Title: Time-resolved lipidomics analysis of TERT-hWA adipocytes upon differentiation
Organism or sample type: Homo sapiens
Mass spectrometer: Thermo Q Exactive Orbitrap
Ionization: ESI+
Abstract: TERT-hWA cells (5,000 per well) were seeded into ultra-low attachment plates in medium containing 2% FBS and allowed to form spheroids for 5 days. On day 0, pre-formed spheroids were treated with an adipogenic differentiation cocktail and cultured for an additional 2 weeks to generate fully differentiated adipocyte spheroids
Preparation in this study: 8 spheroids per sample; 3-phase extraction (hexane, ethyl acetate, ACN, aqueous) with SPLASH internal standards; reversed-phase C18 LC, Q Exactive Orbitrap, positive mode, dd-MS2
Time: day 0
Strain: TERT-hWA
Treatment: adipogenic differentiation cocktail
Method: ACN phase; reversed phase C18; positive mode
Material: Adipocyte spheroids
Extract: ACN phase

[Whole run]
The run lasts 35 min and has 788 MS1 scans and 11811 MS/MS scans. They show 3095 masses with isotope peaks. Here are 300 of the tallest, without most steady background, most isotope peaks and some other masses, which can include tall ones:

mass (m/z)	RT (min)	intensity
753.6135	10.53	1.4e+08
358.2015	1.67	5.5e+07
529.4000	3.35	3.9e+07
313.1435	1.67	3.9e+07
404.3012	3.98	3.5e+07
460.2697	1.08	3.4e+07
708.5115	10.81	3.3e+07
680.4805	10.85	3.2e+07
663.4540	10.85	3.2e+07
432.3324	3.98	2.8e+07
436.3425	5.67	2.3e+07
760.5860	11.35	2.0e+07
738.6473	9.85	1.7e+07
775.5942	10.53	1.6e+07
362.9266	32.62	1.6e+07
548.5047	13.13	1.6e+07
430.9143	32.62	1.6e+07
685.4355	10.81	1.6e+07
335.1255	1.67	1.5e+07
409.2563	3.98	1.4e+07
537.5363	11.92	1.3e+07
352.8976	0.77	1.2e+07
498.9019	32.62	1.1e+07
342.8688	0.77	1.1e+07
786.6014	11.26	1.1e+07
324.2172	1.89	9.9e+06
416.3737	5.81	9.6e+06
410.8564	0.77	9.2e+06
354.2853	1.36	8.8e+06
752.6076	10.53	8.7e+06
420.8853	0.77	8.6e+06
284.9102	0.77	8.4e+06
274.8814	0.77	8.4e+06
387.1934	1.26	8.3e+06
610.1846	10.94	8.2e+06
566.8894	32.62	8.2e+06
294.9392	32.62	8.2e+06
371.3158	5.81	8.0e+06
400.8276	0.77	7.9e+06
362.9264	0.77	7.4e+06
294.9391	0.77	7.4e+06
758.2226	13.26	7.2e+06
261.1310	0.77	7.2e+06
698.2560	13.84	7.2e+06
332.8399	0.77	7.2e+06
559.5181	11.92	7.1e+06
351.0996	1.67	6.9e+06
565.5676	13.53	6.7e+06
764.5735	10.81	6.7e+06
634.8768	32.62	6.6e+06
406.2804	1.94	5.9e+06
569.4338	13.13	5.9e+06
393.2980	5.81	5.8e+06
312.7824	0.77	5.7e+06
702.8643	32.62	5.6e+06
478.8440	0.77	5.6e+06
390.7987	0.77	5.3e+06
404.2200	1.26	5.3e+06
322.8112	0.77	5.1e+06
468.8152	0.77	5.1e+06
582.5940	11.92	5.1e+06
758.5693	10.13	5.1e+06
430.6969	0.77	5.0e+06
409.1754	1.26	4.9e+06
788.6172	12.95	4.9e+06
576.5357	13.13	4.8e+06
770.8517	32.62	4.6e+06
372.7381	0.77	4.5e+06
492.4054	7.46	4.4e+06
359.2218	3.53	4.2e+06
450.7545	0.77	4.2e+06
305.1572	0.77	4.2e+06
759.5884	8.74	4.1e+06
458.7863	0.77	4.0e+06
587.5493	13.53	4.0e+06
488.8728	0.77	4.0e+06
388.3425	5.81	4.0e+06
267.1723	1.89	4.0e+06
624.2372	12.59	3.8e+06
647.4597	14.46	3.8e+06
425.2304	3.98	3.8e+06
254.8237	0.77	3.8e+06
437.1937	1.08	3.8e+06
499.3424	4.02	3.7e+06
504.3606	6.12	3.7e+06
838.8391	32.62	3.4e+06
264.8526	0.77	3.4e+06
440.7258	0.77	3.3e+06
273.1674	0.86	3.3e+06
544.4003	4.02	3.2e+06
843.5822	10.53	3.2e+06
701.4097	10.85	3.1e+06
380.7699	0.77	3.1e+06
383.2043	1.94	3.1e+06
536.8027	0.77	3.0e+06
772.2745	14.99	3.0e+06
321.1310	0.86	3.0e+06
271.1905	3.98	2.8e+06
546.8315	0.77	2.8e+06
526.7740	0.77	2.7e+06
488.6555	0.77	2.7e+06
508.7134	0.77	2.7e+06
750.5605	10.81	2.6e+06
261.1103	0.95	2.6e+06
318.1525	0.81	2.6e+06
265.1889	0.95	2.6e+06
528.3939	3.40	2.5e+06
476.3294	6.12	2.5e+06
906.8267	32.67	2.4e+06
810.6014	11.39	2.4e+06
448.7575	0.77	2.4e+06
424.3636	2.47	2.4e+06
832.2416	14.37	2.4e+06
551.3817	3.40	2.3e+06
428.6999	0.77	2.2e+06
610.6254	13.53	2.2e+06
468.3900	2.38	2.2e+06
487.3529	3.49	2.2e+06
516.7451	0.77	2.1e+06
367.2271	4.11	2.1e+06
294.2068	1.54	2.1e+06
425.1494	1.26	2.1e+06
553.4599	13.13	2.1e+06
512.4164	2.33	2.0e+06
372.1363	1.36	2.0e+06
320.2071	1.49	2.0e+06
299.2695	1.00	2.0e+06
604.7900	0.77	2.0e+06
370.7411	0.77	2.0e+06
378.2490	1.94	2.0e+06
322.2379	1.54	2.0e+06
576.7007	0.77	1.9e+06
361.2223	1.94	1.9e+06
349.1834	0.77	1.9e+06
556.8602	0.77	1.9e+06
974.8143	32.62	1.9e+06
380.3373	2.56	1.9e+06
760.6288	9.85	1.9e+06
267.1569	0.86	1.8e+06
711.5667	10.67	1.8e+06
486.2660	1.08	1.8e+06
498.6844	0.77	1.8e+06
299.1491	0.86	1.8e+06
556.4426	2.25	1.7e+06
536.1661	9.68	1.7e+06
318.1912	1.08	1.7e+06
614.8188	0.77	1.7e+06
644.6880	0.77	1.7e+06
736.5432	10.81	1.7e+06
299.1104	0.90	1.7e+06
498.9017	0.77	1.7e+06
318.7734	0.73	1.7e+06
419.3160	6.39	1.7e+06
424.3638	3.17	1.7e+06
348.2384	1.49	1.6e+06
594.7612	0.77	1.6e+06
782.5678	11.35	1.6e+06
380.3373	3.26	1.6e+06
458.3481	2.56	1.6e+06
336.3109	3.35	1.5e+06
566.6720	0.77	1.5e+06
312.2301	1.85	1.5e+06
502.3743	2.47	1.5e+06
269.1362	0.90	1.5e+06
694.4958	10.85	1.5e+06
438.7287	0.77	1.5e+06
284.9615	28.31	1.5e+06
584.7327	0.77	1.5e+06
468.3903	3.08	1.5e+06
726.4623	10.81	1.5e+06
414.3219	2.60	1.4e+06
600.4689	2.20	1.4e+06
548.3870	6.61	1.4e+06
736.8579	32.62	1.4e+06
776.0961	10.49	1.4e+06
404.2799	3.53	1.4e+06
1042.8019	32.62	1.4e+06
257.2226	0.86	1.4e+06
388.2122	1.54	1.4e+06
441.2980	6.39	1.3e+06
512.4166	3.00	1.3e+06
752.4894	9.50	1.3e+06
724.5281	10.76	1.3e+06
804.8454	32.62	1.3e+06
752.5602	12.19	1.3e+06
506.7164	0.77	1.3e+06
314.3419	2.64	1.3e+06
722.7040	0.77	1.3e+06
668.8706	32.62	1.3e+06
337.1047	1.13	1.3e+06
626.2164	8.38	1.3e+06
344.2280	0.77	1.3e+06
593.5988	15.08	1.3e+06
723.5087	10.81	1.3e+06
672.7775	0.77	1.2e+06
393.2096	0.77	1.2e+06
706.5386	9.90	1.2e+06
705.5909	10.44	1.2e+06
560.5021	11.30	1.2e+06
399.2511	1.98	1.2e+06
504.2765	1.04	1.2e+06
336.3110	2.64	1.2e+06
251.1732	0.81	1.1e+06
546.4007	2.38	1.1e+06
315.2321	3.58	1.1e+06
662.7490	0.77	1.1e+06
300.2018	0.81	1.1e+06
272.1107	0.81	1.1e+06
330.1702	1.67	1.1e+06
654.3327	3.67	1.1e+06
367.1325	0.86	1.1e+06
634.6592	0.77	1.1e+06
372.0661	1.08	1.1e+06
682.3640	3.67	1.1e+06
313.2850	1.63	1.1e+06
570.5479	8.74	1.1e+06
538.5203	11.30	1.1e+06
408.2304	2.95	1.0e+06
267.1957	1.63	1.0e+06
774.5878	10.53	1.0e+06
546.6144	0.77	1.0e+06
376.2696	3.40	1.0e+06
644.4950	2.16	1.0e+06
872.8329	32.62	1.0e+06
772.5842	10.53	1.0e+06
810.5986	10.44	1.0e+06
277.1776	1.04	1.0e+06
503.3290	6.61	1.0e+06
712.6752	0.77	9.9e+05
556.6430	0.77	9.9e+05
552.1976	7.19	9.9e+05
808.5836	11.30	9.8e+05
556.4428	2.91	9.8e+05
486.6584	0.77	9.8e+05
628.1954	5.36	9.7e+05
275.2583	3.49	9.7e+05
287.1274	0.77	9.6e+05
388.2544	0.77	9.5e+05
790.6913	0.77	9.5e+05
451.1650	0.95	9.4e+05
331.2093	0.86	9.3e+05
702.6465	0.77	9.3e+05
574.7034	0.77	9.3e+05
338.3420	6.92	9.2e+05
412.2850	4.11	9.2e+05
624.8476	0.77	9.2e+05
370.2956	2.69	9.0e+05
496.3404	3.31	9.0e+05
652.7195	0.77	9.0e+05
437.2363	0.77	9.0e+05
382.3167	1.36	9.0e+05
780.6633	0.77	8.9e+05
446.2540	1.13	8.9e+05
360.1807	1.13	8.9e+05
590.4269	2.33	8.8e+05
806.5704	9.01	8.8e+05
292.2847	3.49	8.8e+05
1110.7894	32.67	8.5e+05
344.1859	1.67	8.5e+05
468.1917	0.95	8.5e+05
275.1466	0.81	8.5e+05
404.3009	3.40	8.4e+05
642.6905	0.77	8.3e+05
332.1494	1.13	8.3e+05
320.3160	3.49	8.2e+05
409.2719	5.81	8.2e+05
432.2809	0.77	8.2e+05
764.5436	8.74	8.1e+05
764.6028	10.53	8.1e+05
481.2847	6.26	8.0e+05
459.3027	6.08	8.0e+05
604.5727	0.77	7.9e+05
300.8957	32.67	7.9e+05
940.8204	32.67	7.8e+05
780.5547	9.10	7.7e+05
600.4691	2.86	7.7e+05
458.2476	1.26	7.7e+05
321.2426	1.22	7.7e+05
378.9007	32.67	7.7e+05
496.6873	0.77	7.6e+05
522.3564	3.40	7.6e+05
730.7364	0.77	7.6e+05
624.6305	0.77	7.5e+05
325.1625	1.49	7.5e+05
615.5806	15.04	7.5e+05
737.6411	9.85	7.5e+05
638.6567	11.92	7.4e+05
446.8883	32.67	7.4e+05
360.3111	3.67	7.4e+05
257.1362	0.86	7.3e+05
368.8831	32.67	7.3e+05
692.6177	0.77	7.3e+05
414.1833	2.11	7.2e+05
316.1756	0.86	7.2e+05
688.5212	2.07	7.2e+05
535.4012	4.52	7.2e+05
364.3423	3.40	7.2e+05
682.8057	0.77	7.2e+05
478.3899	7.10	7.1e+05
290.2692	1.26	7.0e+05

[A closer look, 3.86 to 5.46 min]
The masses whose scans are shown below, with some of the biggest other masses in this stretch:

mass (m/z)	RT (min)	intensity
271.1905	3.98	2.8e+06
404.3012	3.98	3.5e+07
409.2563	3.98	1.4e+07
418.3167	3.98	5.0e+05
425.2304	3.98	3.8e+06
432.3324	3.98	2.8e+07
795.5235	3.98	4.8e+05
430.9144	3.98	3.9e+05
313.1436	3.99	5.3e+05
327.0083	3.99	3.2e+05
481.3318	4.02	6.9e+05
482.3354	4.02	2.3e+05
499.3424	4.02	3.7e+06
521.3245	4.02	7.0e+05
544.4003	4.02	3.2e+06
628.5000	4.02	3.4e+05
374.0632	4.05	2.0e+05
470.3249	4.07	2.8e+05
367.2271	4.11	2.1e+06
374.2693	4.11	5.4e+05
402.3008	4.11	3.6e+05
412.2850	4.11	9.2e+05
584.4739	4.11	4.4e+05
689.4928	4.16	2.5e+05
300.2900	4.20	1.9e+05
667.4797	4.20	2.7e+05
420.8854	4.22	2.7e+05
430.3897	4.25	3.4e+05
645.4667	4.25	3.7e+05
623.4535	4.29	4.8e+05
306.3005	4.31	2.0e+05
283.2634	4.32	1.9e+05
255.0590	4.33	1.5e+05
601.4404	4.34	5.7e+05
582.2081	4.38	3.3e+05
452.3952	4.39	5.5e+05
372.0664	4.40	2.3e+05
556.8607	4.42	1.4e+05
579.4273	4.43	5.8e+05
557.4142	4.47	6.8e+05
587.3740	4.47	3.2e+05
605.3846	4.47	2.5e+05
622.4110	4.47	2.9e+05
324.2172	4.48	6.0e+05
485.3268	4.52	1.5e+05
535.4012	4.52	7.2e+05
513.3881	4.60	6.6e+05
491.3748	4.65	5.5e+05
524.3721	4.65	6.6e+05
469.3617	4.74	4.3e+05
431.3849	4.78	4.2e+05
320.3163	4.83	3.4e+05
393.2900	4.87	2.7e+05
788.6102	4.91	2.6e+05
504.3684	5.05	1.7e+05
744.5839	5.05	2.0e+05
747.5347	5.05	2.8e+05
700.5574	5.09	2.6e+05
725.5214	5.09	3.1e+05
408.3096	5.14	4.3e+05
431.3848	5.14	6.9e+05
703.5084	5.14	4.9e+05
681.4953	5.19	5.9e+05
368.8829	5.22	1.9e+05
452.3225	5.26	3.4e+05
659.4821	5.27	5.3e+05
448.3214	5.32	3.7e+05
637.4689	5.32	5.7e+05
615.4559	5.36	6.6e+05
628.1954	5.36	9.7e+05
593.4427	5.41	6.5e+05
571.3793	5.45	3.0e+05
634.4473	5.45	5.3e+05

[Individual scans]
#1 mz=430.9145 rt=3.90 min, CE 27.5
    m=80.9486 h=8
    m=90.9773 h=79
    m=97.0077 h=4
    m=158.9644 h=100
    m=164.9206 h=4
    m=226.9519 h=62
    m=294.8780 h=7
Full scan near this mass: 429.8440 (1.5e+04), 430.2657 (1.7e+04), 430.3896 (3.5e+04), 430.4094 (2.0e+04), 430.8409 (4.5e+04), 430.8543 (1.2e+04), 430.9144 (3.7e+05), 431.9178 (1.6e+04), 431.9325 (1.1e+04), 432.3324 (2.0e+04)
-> Likely salt cluster ion. (p = 0.84)

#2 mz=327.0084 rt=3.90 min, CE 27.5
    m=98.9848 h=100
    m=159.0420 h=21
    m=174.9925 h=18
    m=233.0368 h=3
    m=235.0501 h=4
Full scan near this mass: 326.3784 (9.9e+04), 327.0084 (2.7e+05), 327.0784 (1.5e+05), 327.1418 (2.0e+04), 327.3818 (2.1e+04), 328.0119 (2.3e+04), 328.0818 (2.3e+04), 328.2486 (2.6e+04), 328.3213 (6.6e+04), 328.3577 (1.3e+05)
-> Ion formula probably C9H19Cl3O4P+.

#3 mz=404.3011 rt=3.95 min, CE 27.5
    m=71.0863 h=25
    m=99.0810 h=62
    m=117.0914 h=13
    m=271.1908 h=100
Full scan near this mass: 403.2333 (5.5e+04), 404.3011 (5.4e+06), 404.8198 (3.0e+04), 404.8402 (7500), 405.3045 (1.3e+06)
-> Assigned ions: 271.1908 C15H27O4+, 117.0914 C6H13O2+, 99.0810 C6H11O+, 71.0863 C5H11+. [M+NH4]+ of C21H38O6; best candidate, uncertain: Tricaproin (C6:0), CCCCCC(=O)OCC(COC(=O)CCCCC)OC(=O)CCCCC. (p = 0.62).
Structure candidates for C21H38O6 [M+NH4]+, most likely first:
Tricaproin (C6:0), CCCCCC(=O)OCC(COC(=O)CCCCC)OC(=O)CCCCC: 0.62
none of these: 0.38

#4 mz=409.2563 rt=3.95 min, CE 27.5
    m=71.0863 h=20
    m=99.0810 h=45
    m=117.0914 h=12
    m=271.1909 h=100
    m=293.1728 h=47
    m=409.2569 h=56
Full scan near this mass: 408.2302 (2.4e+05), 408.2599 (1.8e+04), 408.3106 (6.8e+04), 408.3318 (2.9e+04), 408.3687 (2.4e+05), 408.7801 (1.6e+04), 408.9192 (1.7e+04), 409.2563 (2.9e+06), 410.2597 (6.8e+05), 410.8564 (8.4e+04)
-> Appears at about the same time as scan 3, and together they fit one molecule, C21H38O6, as [M+NH4]+ there and [M+Na]+ here. Assigned ions: 293.1728 C15H26NaO4+, 271.1909 C15H27O4+, 99.0810 C6H11O+. [M+Na]+ of C21H38O6, probably Tricaproin (C6:0), CCCCCC(=O)OCC(COC(=O)CCCCC)OC(=O)CCCCC. (p = 0.71). Likely class: Glycerolipids.
Structure candidates for C21H38O6 [M+Na]+, most likely first:
Tricaproin (C6:0), CCCCCC(=O)OCC(COC(=O)CCCCC)OC(=O)CCCCC: 0.71
2,3-bis(2-methylpentanoyloxy)propyl 2-methylpentanoate, CCCC(C)C(=O)OCC(COC(=O)C(C)CCC)OC(=O)C(C)CCC: 0.04
2,3-bis(2-ethylbutanoyloxy)propyl 2-ethylbutanoate, CCC(CC)C(=O)OCC(COC(=O)C(CC)CC)OC(=O)C(CC)CC: 0.04
none of these: 0.21

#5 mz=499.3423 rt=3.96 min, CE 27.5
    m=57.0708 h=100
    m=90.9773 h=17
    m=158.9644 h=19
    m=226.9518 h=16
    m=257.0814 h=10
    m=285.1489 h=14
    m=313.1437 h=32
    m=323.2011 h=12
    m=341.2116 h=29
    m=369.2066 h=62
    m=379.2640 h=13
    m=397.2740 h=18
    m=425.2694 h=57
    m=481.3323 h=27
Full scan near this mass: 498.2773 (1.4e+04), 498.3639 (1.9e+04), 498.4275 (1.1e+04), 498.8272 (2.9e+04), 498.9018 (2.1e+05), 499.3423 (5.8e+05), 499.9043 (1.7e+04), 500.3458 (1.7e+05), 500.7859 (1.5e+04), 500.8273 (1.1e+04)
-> Fragment formulas: 369.2066 C23H29O4+, 57.0708 C4H9+. Ion C31H47O5+, likely [M+H]+ of C31H46O5; structure open. (p = 0.92)

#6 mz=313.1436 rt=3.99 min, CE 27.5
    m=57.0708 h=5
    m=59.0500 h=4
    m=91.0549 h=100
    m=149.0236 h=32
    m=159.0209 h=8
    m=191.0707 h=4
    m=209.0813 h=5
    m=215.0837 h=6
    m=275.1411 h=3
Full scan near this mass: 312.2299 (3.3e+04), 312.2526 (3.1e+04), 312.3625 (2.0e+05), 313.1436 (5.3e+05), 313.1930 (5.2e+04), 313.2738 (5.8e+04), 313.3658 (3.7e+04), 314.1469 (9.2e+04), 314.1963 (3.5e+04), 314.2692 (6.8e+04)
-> Assigned ions: 209.0813 C11H13O4+, 149.0236 C8H5O3+, 91.0549 C7H7+. Ion formula C19H21O4+; adduct and structure open. (p = 1.00) Likely class: Benzene and substituted derivatives.

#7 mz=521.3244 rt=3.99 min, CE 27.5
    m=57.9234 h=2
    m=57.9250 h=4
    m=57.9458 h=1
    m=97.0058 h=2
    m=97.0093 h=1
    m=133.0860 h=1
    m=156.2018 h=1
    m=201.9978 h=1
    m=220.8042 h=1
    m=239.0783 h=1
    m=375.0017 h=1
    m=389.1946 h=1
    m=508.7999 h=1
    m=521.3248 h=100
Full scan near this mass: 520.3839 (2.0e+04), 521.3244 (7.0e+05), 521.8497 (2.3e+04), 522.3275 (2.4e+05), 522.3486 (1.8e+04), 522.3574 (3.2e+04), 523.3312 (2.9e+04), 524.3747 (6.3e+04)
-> Comes out with scan 5, and the two masses fit one molecule, C31H46O5, as [M+H]+ there and [M+Na]+ here. That would make the ion C31H46NaO5+.

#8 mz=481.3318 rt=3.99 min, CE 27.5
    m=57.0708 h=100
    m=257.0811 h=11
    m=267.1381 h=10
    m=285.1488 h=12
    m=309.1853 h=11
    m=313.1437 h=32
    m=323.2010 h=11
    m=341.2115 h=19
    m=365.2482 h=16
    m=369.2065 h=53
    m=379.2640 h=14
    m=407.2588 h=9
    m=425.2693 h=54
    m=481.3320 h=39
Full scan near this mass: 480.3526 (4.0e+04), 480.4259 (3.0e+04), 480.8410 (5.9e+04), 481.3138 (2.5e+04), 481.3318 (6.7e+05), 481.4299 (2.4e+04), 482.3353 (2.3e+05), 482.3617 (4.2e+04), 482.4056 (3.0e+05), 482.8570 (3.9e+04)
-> Elutes with scan 5, and the two masses fit one molecule, C31H46O5, as [M+H]+ there and [M+H-H2O]+ here. So this ion is probably C31H45O4+.

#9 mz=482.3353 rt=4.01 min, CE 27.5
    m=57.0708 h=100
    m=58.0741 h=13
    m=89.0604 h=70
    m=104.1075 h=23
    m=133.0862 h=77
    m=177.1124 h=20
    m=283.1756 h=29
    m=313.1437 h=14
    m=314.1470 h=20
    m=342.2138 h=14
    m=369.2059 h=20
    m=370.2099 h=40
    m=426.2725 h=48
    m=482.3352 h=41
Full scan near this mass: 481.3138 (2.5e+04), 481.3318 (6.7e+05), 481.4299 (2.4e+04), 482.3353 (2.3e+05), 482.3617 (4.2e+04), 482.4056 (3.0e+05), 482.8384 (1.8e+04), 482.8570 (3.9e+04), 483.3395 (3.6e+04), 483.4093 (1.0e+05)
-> Ion formula C31H45O4+; adduct and structure open. What was isolated is the M+1 isotope of that ion. (p = 0.96) The spectrum may be mixed.

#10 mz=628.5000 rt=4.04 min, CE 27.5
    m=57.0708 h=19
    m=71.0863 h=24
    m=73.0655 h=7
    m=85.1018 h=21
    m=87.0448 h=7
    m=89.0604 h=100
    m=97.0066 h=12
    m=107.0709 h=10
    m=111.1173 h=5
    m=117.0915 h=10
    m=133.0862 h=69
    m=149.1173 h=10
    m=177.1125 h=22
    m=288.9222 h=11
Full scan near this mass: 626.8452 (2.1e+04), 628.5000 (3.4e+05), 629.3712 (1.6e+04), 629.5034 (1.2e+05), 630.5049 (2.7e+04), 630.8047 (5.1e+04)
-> Fragments: 177.1125 C8H17O4+, 133.0862 C6H13O3+, 89.0604 C4H9O2+, 85.1018 C6H13+, 71.0863 C5H11+, 57.0708 C4H9+. Ion C32H70NO10+, likely [M+NH4]+ of C32H66O10; structure open. (p = 0.95). Likely class: Organooxygen compounds.
Structure candidates for C32H66O10 [M+NH4]+, most likely first:
CCCCCCCCCCCCCCOCCOCCOCCOCCOCCOCCOCCOCCOCCO: 0.50
none of these: 0.50

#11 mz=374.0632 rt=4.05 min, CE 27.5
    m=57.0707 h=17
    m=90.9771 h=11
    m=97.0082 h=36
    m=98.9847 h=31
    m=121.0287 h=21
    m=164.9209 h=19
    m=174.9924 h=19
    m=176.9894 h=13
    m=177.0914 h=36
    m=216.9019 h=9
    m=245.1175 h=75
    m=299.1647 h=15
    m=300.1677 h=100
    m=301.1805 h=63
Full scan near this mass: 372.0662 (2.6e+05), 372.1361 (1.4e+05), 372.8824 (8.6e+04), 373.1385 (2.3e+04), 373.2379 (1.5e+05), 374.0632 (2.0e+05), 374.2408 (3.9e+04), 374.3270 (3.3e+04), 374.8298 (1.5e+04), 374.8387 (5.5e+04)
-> Likely inorganic or metal-containing ion. This scan alone may not settle the call. (p = 0.78)

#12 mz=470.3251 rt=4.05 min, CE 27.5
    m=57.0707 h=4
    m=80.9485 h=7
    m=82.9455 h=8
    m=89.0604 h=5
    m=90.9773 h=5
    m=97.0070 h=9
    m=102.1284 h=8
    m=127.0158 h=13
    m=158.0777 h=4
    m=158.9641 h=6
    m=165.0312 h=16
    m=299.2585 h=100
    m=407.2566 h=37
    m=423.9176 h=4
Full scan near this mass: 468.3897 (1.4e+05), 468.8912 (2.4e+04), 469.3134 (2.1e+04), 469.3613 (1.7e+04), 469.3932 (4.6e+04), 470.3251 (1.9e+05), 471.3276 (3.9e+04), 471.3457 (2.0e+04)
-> Tentative formulas, best first: C22H49NO7P+, score 0.66. Top candidate: [M+H]+ of C22H48NO7P. Under C22H49NO7P+: fragment formulas: 407.2566 C20H40O6P+, 299.2585 C18H35O3+.

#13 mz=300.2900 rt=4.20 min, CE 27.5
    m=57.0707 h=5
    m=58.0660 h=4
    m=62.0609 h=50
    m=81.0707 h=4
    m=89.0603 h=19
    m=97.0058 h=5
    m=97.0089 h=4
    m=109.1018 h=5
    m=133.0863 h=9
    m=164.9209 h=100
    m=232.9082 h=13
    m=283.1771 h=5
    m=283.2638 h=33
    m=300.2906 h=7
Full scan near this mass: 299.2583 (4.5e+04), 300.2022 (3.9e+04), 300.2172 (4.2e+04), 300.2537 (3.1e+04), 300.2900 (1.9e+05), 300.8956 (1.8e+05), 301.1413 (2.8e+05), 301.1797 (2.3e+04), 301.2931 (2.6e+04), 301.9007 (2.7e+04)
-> Assigned ions: 283.2638 C18H35O2+, 62.0609 C2H8NO+, 57.0707 C4H9+. Level 3: NAE 16:0 | C18H37NO2 | [M+H]+.

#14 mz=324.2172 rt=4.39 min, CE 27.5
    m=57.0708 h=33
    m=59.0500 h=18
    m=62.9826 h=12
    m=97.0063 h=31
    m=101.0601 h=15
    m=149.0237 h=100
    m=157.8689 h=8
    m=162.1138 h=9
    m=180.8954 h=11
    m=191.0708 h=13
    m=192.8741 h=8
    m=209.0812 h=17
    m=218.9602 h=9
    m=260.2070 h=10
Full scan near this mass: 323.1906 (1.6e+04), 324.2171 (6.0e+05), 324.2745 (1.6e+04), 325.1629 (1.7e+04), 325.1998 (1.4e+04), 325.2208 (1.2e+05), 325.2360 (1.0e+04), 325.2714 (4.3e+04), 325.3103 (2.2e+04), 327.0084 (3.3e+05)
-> Ion C18H30NO4+, likely [M+NH4]+ of C18H26O4; structure open. (p = 0.88) Likely class: Benzene and substituted derivatives. This scan alone may not settle the call.

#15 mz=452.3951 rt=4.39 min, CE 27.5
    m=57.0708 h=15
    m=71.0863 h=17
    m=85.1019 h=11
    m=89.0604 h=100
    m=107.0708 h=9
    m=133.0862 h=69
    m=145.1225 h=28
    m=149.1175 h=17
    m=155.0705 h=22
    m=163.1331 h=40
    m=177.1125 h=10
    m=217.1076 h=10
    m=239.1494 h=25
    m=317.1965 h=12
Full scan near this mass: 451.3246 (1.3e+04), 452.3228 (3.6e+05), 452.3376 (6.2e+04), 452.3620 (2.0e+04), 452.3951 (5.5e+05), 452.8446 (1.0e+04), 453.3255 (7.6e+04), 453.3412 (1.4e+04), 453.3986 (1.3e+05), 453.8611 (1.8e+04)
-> Peaks explained: 239.1494 C10H23O6+, 163.1331 C8H19O3+, 145.1225 C8H17O2+. Ion C24H54NO6+, likely [M+NH4]+ of C24H50O6; structure open. (p = 0.79).
Structure candidates for C24H50O6 [M+NH4]+, most likely first:
CCCCCCCCCCCCCCOCCOCCOCCOCCOCCO: 0.20
CCCCCCCCCCOCCOCCOCCOCCOCCOCCCC: 0.09
none of these: 0.71

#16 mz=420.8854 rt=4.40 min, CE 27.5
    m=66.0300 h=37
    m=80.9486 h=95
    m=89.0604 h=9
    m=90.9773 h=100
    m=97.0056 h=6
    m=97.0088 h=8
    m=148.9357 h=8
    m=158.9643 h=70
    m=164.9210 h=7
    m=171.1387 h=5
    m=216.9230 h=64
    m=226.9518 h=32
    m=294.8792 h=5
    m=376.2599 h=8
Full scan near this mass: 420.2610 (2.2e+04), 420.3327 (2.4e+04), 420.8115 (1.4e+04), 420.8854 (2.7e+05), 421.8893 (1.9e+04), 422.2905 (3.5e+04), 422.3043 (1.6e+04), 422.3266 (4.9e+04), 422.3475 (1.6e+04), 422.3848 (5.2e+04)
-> Likely inorganic or metal-containing ion. (p = 0.80)

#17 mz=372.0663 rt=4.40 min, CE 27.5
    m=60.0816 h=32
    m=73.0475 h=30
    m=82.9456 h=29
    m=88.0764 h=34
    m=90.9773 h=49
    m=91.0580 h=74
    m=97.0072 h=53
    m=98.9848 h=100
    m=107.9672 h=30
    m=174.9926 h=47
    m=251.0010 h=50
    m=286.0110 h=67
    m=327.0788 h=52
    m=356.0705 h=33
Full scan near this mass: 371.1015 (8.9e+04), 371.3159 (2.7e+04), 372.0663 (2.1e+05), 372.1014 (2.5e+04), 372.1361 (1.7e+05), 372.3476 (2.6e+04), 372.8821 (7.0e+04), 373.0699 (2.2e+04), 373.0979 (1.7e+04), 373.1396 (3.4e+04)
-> Small ions: 88.0764 C4H10NO+. The spectrum may be mixed.

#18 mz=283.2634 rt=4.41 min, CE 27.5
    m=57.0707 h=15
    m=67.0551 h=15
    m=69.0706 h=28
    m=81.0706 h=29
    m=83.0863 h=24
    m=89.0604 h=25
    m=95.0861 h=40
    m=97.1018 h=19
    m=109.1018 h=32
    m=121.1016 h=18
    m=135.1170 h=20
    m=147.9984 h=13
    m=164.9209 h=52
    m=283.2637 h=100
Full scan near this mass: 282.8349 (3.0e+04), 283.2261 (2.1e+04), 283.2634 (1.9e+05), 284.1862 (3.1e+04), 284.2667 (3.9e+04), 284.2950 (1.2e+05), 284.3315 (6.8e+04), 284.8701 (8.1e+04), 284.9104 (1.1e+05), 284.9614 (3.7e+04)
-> Peaks explained: 109.1018 C8H13+, 95.0861 C7H11+. Ion C18H35O2+, likely [M+H]+ of C18H34O2; structure open. (p = 0.92)

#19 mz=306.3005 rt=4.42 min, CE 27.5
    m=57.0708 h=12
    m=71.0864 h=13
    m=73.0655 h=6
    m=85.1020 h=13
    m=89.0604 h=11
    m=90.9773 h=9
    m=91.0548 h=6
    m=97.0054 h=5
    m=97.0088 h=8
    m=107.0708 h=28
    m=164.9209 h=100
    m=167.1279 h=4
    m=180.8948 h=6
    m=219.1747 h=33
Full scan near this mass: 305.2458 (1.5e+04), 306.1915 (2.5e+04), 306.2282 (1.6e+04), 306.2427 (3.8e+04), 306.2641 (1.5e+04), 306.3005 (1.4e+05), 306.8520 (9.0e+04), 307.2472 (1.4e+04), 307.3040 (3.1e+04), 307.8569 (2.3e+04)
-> Assigned ions: 107.0708 C4H11O3+, 71.0864 C5H11+. Ion C17H40NO3+, likely [M+NH4]+ of C17H36O3; structure open. Some main peaks are unassigned, so the spectrum may be mixed.

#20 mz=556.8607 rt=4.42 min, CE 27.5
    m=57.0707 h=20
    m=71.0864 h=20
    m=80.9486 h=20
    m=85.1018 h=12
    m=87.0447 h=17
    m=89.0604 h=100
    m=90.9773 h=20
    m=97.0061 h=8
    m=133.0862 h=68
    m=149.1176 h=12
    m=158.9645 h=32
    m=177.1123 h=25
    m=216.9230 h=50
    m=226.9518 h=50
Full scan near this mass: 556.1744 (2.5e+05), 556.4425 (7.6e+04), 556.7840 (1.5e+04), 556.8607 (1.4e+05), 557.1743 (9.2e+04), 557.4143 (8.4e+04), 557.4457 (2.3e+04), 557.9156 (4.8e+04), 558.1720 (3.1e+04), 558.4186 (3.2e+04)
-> Likely inorganic or metal-containing ion. (p = 0.80) The spectrum may be mixed.

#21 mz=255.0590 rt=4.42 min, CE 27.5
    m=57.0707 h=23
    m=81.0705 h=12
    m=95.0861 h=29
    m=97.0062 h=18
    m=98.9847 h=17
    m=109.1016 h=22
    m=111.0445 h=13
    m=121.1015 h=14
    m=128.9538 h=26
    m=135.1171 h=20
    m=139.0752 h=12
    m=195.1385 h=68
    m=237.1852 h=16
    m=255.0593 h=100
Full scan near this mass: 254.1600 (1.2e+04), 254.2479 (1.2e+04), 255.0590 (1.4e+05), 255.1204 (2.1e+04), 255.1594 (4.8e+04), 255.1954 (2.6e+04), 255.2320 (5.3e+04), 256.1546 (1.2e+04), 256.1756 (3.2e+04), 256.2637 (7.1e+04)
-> Not annotated. The spectrum may be mixed.

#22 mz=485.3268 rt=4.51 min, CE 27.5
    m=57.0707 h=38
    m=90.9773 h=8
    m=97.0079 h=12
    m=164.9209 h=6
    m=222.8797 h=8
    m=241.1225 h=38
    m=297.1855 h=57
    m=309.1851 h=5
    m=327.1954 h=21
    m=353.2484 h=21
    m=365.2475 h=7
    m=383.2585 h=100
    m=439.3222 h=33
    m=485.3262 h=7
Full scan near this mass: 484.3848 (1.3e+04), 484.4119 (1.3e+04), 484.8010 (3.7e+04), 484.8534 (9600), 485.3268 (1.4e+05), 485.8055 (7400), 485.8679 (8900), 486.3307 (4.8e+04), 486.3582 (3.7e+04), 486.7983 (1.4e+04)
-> Fragments: 383.2585 C25H35O3+, 297.1855 C20H25O2+, 57.0707 C4H9+. Ion C30H45O5+, likely [M+H]+ of C30H44O5; structure open. (p = 0.92) Likely class: Benzene and substituted derivatives.

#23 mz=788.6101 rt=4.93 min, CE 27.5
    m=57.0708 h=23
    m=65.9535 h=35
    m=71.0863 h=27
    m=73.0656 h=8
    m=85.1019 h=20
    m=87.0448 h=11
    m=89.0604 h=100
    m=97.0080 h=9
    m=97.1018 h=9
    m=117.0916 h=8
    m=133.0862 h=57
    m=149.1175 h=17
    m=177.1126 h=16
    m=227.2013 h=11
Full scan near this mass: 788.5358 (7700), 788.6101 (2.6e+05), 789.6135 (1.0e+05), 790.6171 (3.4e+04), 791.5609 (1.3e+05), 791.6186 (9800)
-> Peaks explained: 149.1175 C7H17O3+, 133.0862 C6H13O3+, 89.0604 C4H9O2+, 85.1019 C6H13+, 71.0863 C5H11+, 57.0708 C4H9+. Ion C40H86NO13+, likely [M+NH4]+ of C40H82O13; structure open. (p = 0.94). Likely class: Organooxygen compounds.
Structure candidates for C40H82O13 [M+NH4]+, most likely first:
CCCCCCCCCCCCCCCCOCCOCCOCCOCCOCCOCCOCCOCCOCCOCCOCCOCCO: 0.48
CCCCCCCCCCCCC(CC)COCCOCCOCCOCCOCCOCCOCCOCCOCCOCCOCCOCCO: 0.03
none of these: 0.49

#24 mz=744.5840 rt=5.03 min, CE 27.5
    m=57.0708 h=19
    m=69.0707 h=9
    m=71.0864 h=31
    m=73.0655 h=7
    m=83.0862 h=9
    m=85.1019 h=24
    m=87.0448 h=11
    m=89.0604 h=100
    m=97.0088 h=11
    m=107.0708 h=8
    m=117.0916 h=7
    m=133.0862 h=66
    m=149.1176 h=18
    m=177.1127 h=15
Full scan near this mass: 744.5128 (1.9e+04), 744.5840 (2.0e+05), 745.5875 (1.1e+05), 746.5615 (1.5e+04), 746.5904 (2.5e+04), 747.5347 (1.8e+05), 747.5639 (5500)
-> Fragment formulas: 133.0862 C6H13O3+, 89.0604 C4H9O2+, 85.1019 C6H13+, 71.0864 C5H11+. Ion C38H82NO12+, likely [M+NH4]+ of C38H78O12; structure open. (p = 0.96). Likely class: Organooxygen compounds.
Structure candidates for C38H78O12 [M+NH4]+, most likely first:
CCCCCCCCCCCCCCCCOCCOCCOCCOCCOCCOCCOCCOCCOCCOCCOCCO: 0.44
none of these: 0.56

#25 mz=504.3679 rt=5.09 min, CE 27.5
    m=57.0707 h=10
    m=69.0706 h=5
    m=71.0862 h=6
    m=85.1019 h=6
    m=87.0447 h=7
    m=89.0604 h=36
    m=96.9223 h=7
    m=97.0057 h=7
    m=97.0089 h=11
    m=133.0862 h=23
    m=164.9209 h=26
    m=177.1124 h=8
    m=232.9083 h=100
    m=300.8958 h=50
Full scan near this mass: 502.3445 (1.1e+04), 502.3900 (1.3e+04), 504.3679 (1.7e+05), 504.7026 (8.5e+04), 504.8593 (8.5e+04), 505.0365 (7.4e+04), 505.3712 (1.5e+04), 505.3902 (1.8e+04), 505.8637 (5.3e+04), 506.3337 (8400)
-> Small ions: 133.0862 C6H13O3+, 89.0604 C4H9O2+, 87.0447 C4H7O2+, 71.0862 C5H11+. Possible markers: 133.0862 (polyethylene glycol unit), 89.0604 (polyethylene glycol unit).

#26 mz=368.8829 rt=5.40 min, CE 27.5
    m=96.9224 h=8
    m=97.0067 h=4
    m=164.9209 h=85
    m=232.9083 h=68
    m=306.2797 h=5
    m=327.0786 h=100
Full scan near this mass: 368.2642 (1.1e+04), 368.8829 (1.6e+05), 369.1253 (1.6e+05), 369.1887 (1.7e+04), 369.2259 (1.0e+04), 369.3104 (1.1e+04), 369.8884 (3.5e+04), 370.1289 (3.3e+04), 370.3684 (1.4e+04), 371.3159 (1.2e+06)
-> Likely inorganic or metal-containing ion. (p = 0.80) The spectrum may be mixed.

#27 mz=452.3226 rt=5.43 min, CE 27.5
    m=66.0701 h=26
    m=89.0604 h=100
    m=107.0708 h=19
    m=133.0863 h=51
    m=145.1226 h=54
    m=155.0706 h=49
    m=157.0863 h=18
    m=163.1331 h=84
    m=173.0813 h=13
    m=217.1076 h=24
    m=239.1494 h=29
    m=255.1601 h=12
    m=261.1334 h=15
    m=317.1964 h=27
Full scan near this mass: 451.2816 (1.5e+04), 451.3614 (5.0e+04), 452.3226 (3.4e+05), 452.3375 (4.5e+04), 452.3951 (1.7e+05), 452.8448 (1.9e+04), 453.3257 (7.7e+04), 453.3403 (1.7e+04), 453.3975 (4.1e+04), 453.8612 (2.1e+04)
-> Assigned product ions: 239.1494 C10H23O6+, 163.1331 C8H19O3+, 155.0706 C8H11O3+, 145.1226 C8H17O2+, 133.0863 C6H13O3+, 89.0604 C4H9O2+. [M+NH4]+ of C22H42O8, probably Bis[2-(2-butoxyethoxy)ethyl] hexandioate, CCCCOCCOCCOC(=O)CCCCC(=O)OCCOCCOCCCC. (p = 0.71).
Structure candidates for C22H42O8 [M+NH4]+, most likely first:
Bis[2-(2-butoxyethoxy)ethyl] hexandioate, CCCCOCCOCCOC(=O)CCCCC(=O)OCCOCCOCCCC: 0.71
none of these: 0.29

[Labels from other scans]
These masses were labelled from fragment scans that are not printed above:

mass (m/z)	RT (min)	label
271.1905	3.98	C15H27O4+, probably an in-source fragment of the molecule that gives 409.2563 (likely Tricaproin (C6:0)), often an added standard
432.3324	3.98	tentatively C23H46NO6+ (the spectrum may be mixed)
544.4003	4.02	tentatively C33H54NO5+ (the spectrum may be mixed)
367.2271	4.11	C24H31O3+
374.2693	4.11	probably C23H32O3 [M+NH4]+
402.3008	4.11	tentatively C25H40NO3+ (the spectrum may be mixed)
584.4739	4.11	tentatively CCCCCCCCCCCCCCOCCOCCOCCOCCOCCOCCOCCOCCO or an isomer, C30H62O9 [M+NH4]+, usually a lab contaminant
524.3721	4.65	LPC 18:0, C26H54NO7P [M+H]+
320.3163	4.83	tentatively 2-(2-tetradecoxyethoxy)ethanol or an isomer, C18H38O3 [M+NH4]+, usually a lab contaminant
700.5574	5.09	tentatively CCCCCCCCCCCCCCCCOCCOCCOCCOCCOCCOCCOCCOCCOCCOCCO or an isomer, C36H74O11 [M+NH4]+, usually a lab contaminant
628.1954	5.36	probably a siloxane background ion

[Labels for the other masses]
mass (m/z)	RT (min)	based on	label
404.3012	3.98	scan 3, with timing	probably [M+NH4]+ of the molecule that gives 409.2563 (likely Tricaproin (C6:0)), often an added standard
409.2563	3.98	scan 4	likely Tricaproin (C6:0), C21H38O6 [M+Na]+, often an added standard
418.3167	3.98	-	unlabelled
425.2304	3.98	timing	probably [M+K]+ of the molecule that gives 409.2563 (likely Tricaproin (C6:0)), often an added standard
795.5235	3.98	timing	probably [2M+Na]+ of the molecule that gives 409.2563 (likely Tricaproin (C6:0)), often an added standard
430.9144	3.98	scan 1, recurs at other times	probably a salt cluster ion (perhaps background, or a peak's tail)
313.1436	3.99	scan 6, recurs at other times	C19H21O4+ (perhaps background, or a peak's tail)
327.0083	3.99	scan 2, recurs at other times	tentatively C9H19Cl3O4P+ (perhaps background, or a peak's tail)
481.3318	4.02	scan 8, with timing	probably [M+H-H2O]+ of the molecule that gives 499.3424 (C31H46O5)
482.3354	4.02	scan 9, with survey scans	probably an isotope peak of 481.3318
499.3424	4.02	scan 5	probably C31H46O5 [M+H]+
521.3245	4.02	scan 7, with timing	probably [M+Na]+ of the molecule that gives 499.3424 (C31H46O5)
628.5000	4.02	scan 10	probably C32H66O10 [M+NH4]+
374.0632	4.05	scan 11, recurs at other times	probably an inorganic or metal-containing ion (perhaps background, or a peak's tail)
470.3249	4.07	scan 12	unlabelled
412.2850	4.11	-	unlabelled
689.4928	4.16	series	likely a PEG-type polymer or detergent, one of a series 44.026 Da apart in neutral mass
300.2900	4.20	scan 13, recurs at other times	NAE 16:0, C18H37NO2 [M+H]+ (perhaps background, or a peak's tail)
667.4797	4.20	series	likely a PEG-type polymer or detergent, one of a series 44.026 Da apart in neutral mass
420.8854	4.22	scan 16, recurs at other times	probably an inorganic or metal-containing ion (perhaps background, or a peak's tail)
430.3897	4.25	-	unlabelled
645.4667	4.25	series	likely a PEG-type polymer or detergent, one of a series 44.026 Da apart in neutral mass
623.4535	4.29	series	likely a PEG-type polymer or detergent, one of a series 44.026 Da apart in neutral mass
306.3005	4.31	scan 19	probably C17H36O3 [M+NH4]+ (the spectrum may be mixed)
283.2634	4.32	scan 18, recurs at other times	probably C18H34O2 [M+H]+ (perhaps background, or a peak's tail)
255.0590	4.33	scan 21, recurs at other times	unlabelled (perhaps background, or a peak's tail)
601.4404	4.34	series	likely a PEG-type polymer or detergent, one of a series 44.026 Da apart in neutral mass
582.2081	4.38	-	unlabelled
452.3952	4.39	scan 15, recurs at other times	probably C24H50O6 [M+NH4]+ (perhaps background, or a peak's tail)
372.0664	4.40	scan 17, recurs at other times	unlabelled (perhaps background, or a peak's tail)
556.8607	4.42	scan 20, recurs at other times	probably an inorganic or metal-containing ion (perhaps background, or a peak's tail)
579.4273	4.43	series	likely a PEG-type polymer or detergent, one of a series 44.026 Da apart in neutral mass
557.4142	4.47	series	likely a PEG-type polymer or detergent, one of a series 44.026 Da apart in neutral mass
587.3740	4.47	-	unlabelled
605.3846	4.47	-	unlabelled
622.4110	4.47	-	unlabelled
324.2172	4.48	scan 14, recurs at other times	probably C18H26O4 [M+NH4]+ (perhaps background, or a peak's tail)
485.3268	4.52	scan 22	probably C30H44O5 [M+H]+
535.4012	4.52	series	likely a PEG-type polymer or detergent, one of a series 44.026 Da apart in neutral mass
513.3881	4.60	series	likely a PEG-type polymer or detergent, one of a series 44.026 Da apart in neutral mass
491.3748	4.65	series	likely a PEG-type polymer or detergent, one of a series 44.026 Da apart in neutral mass
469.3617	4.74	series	likely a PEG-type polymer or detergent, one of a series 44.026 Da apart in neutral mass
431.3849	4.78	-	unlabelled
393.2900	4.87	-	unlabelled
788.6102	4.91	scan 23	probably C40H82O13 [M+NH4]+, in a PEG-type series, so probably a contaminant
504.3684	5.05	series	likely a PEG-type polymer or detergent, one of a series 44.026 Da apart in neutral mass
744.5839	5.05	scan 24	probably C38H78O12 [M+NH4]+, in a PEG-type series, so probably a contaminant
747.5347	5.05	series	likely a PEG-type polymer or detergent, one of a series 44.026 Da apart in neutral mass
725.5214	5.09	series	likely a PEG-type polymer or detergent, one of a series 44.026 Da apart in neutral mass
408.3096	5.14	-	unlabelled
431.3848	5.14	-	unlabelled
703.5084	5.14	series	likely a PEG-type polymer or detergent, one of a series 44.026 Da apart in neutral mass
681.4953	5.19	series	likely a PEG-type polymer or detergent, one of a series 44.026 Da apart in neutral mass
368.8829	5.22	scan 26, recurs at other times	probably an inorganic or metal-containing ion (perhaps background, or a peak's tail)
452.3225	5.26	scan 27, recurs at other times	likely Bis[2-(2-butoxyethoxy)ethyl] hexandioate, C22H42O8 [M+NH4]+, usually a lab contaminant (perhaps background, or a peak's tail)
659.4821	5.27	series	likely a PEG-type polymer or detergent, one of a series 44.026 Da apart in neutral mass
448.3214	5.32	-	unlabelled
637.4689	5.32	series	likely a PEG-type polymer or detergent, one of a series 44.026 Da apart in neutral mass
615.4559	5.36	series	likely a PEG-type polymer or detergent, one of a series 44.026 Da apart in neutral mass
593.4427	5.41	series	likely a PEG-type polymer or detergent, one of a series 44.026 Da apart in neutral mass
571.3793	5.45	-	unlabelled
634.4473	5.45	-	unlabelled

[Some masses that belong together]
- At 3.98 min, 5 masses probably come from one molecule, likely Tricaproin (C6:0) (C21H38O6), often an added standard: 409.2563 [M+Na]+, 404.3012 [M+NH4]+, 425.2304 [M+K]+, 795.5235 [2M+Na]+ and 271.1905 fragment.
- At 4.02 min, 3 masses probably come from one molecule, C31H46O5: 499.3424 [M+H]+, 521.3245 [M+Na]+ and 481.3318 [M+H-H2O]+.